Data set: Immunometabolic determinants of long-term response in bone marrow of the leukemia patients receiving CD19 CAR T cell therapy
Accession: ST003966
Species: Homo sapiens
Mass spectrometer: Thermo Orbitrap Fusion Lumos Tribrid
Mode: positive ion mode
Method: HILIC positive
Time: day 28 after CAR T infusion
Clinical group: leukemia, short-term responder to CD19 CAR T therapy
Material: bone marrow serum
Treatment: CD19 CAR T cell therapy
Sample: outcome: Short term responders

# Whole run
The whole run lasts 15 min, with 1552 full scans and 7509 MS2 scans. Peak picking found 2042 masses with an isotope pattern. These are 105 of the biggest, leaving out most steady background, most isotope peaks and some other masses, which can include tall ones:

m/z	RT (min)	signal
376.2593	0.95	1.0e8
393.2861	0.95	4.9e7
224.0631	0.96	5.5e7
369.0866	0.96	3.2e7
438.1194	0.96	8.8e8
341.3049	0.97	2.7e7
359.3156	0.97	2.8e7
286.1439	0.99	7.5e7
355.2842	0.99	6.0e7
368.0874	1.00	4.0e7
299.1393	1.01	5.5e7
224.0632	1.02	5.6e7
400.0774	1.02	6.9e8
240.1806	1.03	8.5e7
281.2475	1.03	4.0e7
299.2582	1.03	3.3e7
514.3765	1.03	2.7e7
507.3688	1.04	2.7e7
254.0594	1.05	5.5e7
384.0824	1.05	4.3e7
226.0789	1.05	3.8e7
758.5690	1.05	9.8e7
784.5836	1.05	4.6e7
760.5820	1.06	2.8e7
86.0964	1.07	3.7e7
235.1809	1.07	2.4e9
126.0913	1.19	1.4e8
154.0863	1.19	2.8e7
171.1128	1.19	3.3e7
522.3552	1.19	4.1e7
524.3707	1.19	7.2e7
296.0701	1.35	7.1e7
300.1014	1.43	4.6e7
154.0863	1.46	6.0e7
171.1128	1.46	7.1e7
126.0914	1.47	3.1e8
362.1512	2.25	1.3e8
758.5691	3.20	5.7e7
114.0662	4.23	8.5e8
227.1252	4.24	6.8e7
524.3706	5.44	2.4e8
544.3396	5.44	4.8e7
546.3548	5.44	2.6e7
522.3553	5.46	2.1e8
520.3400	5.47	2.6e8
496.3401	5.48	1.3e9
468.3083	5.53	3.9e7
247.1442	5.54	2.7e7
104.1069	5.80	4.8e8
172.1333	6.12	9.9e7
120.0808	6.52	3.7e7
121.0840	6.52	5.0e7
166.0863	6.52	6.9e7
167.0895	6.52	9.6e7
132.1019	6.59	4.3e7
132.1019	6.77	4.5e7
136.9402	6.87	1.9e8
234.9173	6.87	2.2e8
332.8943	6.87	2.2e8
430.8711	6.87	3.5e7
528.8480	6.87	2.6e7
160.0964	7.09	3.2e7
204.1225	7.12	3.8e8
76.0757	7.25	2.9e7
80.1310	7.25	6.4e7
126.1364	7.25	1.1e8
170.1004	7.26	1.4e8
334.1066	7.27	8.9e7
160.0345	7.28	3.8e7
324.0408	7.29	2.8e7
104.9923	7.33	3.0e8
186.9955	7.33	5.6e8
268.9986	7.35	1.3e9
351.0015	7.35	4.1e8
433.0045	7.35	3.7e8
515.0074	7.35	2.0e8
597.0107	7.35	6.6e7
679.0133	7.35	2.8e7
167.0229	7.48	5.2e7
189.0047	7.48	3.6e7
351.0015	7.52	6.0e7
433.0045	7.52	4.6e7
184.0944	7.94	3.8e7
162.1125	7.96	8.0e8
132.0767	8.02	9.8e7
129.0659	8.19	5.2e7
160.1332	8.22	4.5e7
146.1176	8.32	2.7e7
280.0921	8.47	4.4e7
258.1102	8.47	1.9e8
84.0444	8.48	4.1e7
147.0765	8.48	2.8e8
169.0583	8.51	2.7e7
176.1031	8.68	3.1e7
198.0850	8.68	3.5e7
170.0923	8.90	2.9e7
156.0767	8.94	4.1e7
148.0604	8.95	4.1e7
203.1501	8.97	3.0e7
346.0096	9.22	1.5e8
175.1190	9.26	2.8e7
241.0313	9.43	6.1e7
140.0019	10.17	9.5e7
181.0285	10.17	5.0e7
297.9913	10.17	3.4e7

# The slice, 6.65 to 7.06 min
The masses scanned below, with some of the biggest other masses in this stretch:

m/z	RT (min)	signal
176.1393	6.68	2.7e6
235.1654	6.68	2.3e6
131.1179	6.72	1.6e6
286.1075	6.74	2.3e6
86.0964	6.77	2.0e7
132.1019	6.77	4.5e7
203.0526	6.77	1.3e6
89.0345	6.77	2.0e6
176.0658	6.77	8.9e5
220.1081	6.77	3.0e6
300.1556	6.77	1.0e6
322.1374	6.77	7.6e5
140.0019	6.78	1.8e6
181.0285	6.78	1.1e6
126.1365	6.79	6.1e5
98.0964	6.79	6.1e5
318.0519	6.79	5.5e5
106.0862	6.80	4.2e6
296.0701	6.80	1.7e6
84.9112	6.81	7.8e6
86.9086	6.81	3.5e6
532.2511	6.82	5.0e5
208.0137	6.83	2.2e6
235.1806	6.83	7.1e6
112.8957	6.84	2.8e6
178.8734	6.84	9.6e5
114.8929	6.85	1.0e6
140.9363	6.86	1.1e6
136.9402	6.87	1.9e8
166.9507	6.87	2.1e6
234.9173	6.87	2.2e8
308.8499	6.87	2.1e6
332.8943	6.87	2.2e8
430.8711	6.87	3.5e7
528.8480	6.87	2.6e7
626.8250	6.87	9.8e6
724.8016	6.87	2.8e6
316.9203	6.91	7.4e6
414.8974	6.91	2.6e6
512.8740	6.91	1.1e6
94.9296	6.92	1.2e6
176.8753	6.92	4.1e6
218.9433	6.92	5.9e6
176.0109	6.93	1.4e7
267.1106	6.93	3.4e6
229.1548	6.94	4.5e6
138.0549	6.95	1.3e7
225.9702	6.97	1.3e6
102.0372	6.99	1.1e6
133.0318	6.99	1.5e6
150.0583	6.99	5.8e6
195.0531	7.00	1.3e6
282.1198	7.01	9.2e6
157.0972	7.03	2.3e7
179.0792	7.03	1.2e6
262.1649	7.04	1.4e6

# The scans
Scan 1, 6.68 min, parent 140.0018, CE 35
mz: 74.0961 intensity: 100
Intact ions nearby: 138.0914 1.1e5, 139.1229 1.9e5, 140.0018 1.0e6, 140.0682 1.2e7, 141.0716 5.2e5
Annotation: Reads as inorganic or metal-containing ion. This scan alone may not settle the call. The spectrum may be mixed.

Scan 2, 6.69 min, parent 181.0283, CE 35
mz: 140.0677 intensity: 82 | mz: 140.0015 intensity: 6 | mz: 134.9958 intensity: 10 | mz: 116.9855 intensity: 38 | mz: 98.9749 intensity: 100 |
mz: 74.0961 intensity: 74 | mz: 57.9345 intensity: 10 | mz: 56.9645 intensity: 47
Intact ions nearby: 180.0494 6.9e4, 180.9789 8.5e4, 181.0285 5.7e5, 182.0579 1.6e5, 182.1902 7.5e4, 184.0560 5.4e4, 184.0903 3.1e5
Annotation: Reads as inorganic or metal-containing ion. This scan alone may not settle the call.

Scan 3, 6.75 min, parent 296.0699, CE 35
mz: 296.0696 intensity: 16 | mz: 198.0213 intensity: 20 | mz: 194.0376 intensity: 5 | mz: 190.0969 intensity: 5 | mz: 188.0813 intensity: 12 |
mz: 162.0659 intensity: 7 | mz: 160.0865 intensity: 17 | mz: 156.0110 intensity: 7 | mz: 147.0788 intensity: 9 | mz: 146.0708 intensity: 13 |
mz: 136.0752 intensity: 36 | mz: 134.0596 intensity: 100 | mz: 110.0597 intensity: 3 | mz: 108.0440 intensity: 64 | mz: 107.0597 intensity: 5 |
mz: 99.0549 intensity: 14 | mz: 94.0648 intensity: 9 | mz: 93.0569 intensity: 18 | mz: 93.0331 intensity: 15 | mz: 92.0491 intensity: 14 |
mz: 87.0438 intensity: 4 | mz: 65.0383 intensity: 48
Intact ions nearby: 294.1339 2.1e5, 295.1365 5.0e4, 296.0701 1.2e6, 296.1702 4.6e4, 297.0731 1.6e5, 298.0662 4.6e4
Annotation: Putatively Acetyl-sulfamethoxazole (C12H13N3O4S, [M+H]+): CC(=O)Nc1ccc(S(=O)(=O)Nc2cc(C)on2)cc1.
Annotated peaks: 296.0696: precursor; 198.0213: C8H8NO3S+ from *S(=O)(=O)c1ccc(NC(C)=O)cc1; 194.0376: C8H8N3OS+; 190.0969: C10H12N3O+; 188.0813: C10H10N3O+; 162.0659: C8H8N3O+; 160.0865: C9H10N3+; 156.0110: C6H6NO2S+; 146.0708: C8H8N3+; 136.0752: C8H10NO+ from *c1ccc(NC(C)=O)cc1; 134.0596: C8H8NO+ from *c1ccc(NC(C)=O)cc1; 110.0597: C6H8NO+; 108.0440: C6H6NO+; 107.0597: C6H7N2+; 99.0549: C4H7N2O+ from *Nc1cc(C)on1; 94.0648: C6H8N+; 93.0569: C6H7N+•; 93.0331: C6H5O+; 92.0491: C6H6N+; 65.0383: C5H5+

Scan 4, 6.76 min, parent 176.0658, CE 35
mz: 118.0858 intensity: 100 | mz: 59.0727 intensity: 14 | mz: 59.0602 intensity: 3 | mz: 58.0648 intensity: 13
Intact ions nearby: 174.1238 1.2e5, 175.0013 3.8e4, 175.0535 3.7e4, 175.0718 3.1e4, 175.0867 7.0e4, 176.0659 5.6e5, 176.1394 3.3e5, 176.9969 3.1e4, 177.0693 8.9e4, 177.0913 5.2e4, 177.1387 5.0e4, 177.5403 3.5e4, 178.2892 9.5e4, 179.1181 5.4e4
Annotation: Unassigned.

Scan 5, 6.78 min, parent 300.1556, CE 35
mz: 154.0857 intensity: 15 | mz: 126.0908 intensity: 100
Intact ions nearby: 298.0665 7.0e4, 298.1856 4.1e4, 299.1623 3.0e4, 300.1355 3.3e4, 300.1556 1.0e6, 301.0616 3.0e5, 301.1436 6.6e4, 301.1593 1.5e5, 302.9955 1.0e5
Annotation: Best ion formula, uncertain: C13H22N3O5+.
Candidates for C13H21N3O5 [M+H]+, with the chance of each: CCC(C(=O)NC(CCC(N)=O)C(=O)O)N1CCCC1=O (in silico) (0.13); none of these (0.87)
Annotated peaks: 154.0857: C8H12NO2+; 126.0908: C7H12NO+

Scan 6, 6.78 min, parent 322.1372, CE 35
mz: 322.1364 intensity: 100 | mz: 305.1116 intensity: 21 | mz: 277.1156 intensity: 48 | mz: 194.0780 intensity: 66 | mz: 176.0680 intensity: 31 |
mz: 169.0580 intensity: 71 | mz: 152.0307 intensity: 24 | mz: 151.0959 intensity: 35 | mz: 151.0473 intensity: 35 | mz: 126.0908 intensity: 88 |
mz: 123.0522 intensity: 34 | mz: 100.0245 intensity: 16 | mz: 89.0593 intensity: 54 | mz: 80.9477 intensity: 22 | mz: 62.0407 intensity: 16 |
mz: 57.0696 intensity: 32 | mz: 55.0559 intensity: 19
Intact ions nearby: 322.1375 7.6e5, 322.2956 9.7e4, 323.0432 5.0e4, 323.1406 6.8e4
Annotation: Best ion formula, uncertain: C13H21N3NaO5+.
Annotated peaks: 322.1364: precursor; 277.1156: C12H18N2NaO4+ (loss of CH3NO); 194.0780: C8H13NNaO3+; 176.0680: C8H11NNaO2+; 169.0580: C5H10N2NaO3+; 151.0959: C6H15O4+; 151.0473: C5H8N2NaO2+; 126.0908: C7H12NO+; 123.0522: C4H8N2NaO+; 89.0593: C4H9O2+; 57.0696: C4H9+

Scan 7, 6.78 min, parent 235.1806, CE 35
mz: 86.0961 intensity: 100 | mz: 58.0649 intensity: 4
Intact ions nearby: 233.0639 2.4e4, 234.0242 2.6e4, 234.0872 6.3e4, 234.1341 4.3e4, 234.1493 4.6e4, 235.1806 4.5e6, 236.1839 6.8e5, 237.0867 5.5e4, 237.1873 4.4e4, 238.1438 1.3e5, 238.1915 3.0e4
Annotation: Ion C14H23N2O+, likely [M+H]+ of C14H22N2O; structure open.
Annotated peaks: 86.0961: C5H12N+

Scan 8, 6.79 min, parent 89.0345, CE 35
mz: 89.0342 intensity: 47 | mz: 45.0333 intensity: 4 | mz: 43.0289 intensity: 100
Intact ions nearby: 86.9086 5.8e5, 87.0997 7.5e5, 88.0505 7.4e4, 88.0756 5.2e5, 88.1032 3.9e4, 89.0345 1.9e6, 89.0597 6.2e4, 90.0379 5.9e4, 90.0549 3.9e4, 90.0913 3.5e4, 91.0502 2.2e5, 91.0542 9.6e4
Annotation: Ion C2H5N2O2+, likely [M+H]+ of C2H4N2O2; structure open.

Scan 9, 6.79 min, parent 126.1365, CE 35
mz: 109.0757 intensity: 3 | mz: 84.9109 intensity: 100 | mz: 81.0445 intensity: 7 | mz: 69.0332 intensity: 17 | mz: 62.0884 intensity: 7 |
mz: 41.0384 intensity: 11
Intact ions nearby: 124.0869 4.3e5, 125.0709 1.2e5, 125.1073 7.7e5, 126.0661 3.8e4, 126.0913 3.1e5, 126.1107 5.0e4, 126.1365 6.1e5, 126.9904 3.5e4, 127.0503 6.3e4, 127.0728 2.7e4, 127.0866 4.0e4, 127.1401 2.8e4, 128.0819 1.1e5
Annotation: Unknown.

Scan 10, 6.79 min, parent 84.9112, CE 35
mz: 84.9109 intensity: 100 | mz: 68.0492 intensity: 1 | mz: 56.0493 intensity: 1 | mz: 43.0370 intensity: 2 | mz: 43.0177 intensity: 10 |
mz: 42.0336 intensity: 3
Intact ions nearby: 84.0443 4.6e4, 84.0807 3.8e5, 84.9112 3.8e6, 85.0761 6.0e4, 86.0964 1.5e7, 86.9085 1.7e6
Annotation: Unassigned.

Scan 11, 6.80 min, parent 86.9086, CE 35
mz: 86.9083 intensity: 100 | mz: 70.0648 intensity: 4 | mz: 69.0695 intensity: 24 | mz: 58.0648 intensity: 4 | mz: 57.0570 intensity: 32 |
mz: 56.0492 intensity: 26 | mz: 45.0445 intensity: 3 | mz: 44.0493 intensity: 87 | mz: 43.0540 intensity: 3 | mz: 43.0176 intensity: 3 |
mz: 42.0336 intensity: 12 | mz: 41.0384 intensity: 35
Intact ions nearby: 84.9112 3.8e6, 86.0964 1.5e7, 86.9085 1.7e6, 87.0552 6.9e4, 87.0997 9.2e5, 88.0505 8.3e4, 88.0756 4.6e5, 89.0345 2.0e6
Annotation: Not annotated.

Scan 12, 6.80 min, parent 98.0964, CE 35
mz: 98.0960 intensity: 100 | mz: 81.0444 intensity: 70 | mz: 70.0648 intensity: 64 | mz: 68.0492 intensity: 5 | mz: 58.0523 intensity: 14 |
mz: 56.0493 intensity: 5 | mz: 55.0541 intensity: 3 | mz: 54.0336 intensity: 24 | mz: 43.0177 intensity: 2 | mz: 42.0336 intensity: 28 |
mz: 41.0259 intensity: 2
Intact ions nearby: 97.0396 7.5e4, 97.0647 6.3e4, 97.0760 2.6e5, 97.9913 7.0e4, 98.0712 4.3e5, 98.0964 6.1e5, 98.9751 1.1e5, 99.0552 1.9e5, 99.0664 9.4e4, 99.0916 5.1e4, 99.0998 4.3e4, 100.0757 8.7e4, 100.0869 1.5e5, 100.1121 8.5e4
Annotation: The ion is C6H12N+.
Candidates for C6H12N [M]+, with the chance of each: 1-ethyl-3,4-dihydro-2H-pyrrol-1-ium, CC[N+]1=CCCC1 (0.17); none of these (0.83)
Annotated peaks: 98.0960: precursor; 70.0648: C4H8N+ (loss of C2H4); 68.0492: C4H6N+ (loss of C2H6); 56.0493: C3H6N+ (loss of C3H6); 55.0541: C4H7+ (loss of C2H5N); 54.0336: C3H4N+ (loss of C3H8); 42.0336: C2H4N+ (loss of C4H8)

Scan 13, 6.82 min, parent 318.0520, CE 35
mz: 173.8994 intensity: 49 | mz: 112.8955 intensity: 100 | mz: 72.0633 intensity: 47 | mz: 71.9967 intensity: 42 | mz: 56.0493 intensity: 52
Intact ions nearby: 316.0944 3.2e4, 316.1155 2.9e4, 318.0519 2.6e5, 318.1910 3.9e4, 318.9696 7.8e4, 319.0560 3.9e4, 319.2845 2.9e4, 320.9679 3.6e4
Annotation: Appears at about the same time as scan 3, and together they fit one molecule, C12H13N3O4S, as [M+H]+ there and [M+Na]+ here. So this ion is probably C12H13N3NaO4S+.

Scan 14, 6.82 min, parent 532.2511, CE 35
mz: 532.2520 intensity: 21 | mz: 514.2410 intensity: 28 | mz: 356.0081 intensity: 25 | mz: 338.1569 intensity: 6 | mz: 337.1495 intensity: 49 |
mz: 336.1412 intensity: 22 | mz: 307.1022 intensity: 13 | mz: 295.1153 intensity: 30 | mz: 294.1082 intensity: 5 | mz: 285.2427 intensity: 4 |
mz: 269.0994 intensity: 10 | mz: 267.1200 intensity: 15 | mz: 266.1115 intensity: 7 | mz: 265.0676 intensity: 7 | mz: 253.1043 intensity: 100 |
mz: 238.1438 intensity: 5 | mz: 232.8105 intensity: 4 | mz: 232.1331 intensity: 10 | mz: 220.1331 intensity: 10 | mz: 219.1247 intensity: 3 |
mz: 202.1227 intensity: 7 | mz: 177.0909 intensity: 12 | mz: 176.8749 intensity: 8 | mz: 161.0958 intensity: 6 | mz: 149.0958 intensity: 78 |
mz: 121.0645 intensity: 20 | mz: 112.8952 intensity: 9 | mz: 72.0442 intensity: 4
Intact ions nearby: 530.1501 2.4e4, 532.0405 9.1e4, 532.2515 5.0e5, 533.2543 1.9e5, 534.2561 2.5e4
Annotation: Ranked ion formulas (unconfirmed): C26H39NNaO9+, score 0.60. If right, neutral C26H39NO9, [M+Na]+. Assuming C26H39NNaO9+: assigned ions: 514.2410 C26H37NNaO8+, 338.1569 C15H25NNaO6+, 336.1412 C15H23NNaO6+, 307.1022 C12H19O9+, 294.1082 C16H17NNaO3+, 269.0994 C11H18NaO6+, 267.1200 C12H20NaO5+, 265.0676 C11H14NaO6+, 253.1043 C11H18NaO5+, 238.1438 C13H20NO3+, 232.1331 C14H18NO2+, 220.1331 C13H18NO2+, 202.1227 C13H16NO+, 177.0909 C11H13O2+, 161.0958 C11H13O+, 149.0958 C10H13O+, 121.0645 C8H9O+, 72.0442 C3H6NO+.

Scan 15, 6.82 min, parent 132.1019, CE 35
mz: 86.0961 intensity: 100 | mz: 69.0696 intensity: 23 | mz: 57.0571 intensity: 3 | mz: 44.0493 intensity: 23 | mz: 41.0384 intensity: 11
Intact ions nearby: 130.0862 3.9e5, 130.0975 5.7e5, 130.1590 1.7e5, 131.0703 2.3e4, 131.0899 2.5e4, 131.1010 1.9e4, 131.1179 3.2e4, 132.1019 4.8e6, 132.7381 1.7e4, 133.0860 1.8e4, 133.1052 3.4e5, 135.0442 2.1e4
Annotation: [M+H]+ of C6H13NO2; probably Leucine, CC(C)CC(N)C(=O)O or a near isomer.
Candidates for C6H13NO2 [M+H]+, with the chance of each: Leucine, CC(C)CC(N)C(=O)O (0.41); none of these (0.59)
Annotated peaks: 86.0961: C5H12N+ (loss of CH2O2); 69.0696: C5H9+ (loss of CH5NO2); 44.0493: C2H6N+ (loss of C4H8O2); 41.0384: C3H5+ (loss of C3H9NO2)

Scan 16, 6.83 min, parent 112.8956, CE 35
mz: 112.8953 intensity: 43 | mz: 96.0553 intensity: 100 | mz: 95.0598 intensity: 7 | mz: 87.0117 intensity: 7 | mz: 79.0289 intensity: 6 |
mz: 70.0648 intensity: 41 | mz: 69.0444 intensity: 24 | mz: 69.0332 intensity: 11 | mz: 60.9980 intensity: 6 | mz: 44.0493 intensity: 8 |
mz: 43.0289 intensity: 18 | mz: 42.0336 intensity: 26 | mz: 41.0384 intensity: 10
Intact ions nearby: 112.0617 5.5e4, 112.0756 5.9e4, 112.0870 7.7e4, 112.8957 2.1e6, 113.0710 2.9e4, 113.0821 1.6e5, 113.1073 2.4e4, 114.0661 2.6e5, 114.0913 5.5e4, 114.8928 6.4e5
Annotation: No annotation.

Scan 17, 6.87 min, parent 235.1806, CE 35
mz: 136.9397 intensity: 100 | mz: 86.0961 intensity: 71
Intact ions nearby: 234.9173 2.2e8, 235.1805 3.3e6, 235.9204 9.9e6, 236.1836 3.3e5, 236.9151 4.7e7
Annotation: Ion C14H23N2O+, likely [M+H]+ of C14H22N2O; structure open. Some main peaks are unassigned, so the spectrum may be mixed. The spectrum may be mixed.

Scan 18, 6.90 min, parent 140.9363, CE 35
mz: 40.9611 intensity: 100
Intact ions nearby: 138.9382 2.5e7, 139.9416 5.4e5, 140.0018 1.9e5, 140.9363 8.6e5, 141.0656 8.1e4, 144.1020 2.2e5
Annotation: Reads as inorganic or metal-containing ion.

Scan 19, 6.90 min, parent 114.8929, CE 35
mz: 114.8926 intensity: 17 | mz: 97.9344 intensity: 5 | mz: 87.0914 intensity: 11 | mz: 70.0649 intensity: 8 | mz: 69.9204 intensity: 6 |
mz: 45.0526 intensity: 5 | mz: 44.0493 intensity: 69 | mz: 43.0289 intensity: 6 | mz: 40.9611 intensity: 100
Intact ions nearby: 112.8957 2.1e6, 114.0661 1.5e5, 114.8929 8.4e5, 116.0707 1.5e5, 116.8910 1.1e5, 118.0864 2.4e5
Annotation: Unknown.

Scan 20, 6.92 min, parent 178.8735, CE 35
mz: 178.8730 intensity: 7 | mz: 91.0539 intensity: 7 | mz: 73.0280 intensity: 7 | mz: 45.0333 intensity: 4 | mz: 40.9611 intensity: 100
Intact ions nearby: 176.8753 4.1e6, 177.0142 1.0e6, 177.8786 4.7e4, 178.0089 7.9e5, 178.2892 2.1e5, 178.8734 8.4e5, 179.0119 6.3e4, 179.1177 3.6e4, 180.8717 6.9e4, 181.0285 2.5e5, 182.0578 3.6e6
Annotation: Unknown.

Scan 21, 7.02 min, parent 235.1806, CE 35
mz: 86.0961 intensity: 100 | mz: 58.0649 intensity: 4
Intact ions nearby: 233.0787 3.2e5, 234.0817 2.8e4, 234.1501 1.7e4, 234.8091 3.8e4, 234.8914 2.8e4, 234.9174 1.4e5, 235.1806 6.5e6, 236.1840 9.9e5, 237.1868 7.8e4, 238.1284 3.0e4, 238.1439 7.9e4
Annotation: Ion C14H23N2O+, likely [M+H]+ of C14H22N2O; structure open.
Annotated peaks: 86.0961: C5H12N+

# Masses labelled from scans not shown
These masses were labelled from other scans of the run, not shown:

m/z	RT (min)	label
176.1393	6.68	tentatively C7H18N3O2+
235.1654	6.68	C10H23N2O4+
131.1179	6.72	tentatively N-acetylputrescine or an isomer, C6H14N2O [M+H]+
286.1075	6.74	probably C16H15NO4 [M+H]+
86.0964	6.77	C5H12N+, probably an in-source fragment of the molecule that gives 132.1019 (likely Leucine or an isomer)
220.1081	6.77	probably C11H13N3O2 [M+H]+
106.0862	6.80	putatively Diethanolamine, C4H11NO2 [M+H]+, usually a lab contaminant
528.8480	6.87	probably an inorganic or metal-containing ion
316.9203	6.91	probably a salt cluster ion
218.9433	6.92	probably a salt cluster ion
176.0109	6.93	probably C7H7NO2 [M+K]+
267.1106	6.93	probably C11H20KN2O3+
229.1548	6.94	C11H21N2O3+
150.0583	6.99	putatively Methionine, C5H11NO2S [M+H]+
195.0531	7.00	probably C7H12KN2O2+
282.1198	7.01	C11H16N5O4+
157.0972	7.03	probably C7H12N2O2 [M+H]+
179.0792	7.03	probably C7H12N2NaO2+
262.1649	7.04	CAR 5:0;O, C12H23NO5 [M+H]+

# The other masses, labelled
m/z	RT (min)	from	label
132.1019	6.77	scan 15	likely Leucine or an isomer, C6H13NO2 [M+H]+
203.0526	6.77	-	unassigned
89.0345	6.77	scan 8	probably C2H4N2O2 [M+H]+
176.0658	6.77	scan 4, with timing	probably [M+2Na-H]+ of the molecule that gives 132.1019 (likely Leucine or an isomer)
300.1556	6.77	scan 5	tentatively C13H22N3O5+
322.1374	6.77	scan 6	tentatively C13H21N3NaO5+
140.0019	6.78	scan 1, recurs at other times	probably an inorganic or metal-containing ion (perhaps background, or a peak's tail)
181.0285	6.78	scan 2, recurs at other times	probably an inorganic or metal-containing ion (perhaps background, or a peak's tail)
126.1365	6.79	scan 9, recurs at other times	unassigned (perhaps background, or a peak's tail)
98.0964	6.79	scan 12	C6H12N+
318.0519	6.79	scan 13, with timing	probably [M+Na]+ of the molecule that gives 296.0701 (putatively Acetyl-sulfamethoxazole)
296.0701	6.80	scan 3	putatively Acetyl-sulfamethoxazole, C12H13N3O4S [M+H]+
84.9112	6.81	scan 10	unassigned
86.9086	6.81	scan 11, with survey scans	probably an isotope peak of 84.9112
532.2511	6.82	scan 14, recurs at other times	unassigned (perhaps background, or a peak's tail)
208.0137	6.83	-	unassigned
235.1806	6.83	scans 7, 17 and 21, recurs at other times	probably C14H22N2O [M+H]+ (perhaps background, or a peak's tail)
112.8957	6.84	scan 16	unassigned
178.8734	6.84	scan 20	unassigned
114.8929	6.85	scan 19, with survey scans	probably an isotope peak of 112.8957
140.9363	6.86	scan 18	probably an inorganic or metal-containing ion
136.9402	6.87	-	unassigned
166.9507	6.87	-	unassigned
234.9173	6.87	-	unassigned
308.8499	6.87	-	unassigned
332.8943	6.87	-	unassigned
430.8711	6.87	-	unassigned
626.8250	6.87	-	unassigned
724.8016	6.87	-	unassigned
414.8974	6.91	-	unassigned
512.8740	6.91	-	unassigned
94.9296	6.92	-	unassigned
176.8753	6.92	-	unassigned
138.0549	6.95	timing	probably [M+H]+ of the molecule that gives 176.0109 (C7H7NO2)
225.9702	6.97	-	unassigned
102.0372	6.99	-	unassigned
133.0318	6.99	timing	probably [M+H-NH3]+ of the molecule that gives 150.0583 (putatively Methionine)

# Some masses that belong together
- At 6.77 min, 3 masses probably come from one molecule, likely Leucine or an isomer (C6H13NO2): 132.1019 [M+H]+, 176.0658 [M+2Na-H]+ and 86.0964 fragment.
- At 6.80 min, 2 masses probably come from one molecule, putatively Acetyl-sulfamethoxazole (C12H13N3O4S): 296.0701 [M+H]+ and 318.0519 [M+Na]+.
- At 6.93 min, 2 masses probably come from one molecule, C7H7NO2: 176.0109 [M+K]+ and 138.0549 [M+H]+.
- At 6.99 min, 2 masses probably come from one molecule, putatively Methionine (C5H11NO2S): 150.0583 [M+H]+ and 133.0318 [M+H-NH3]+.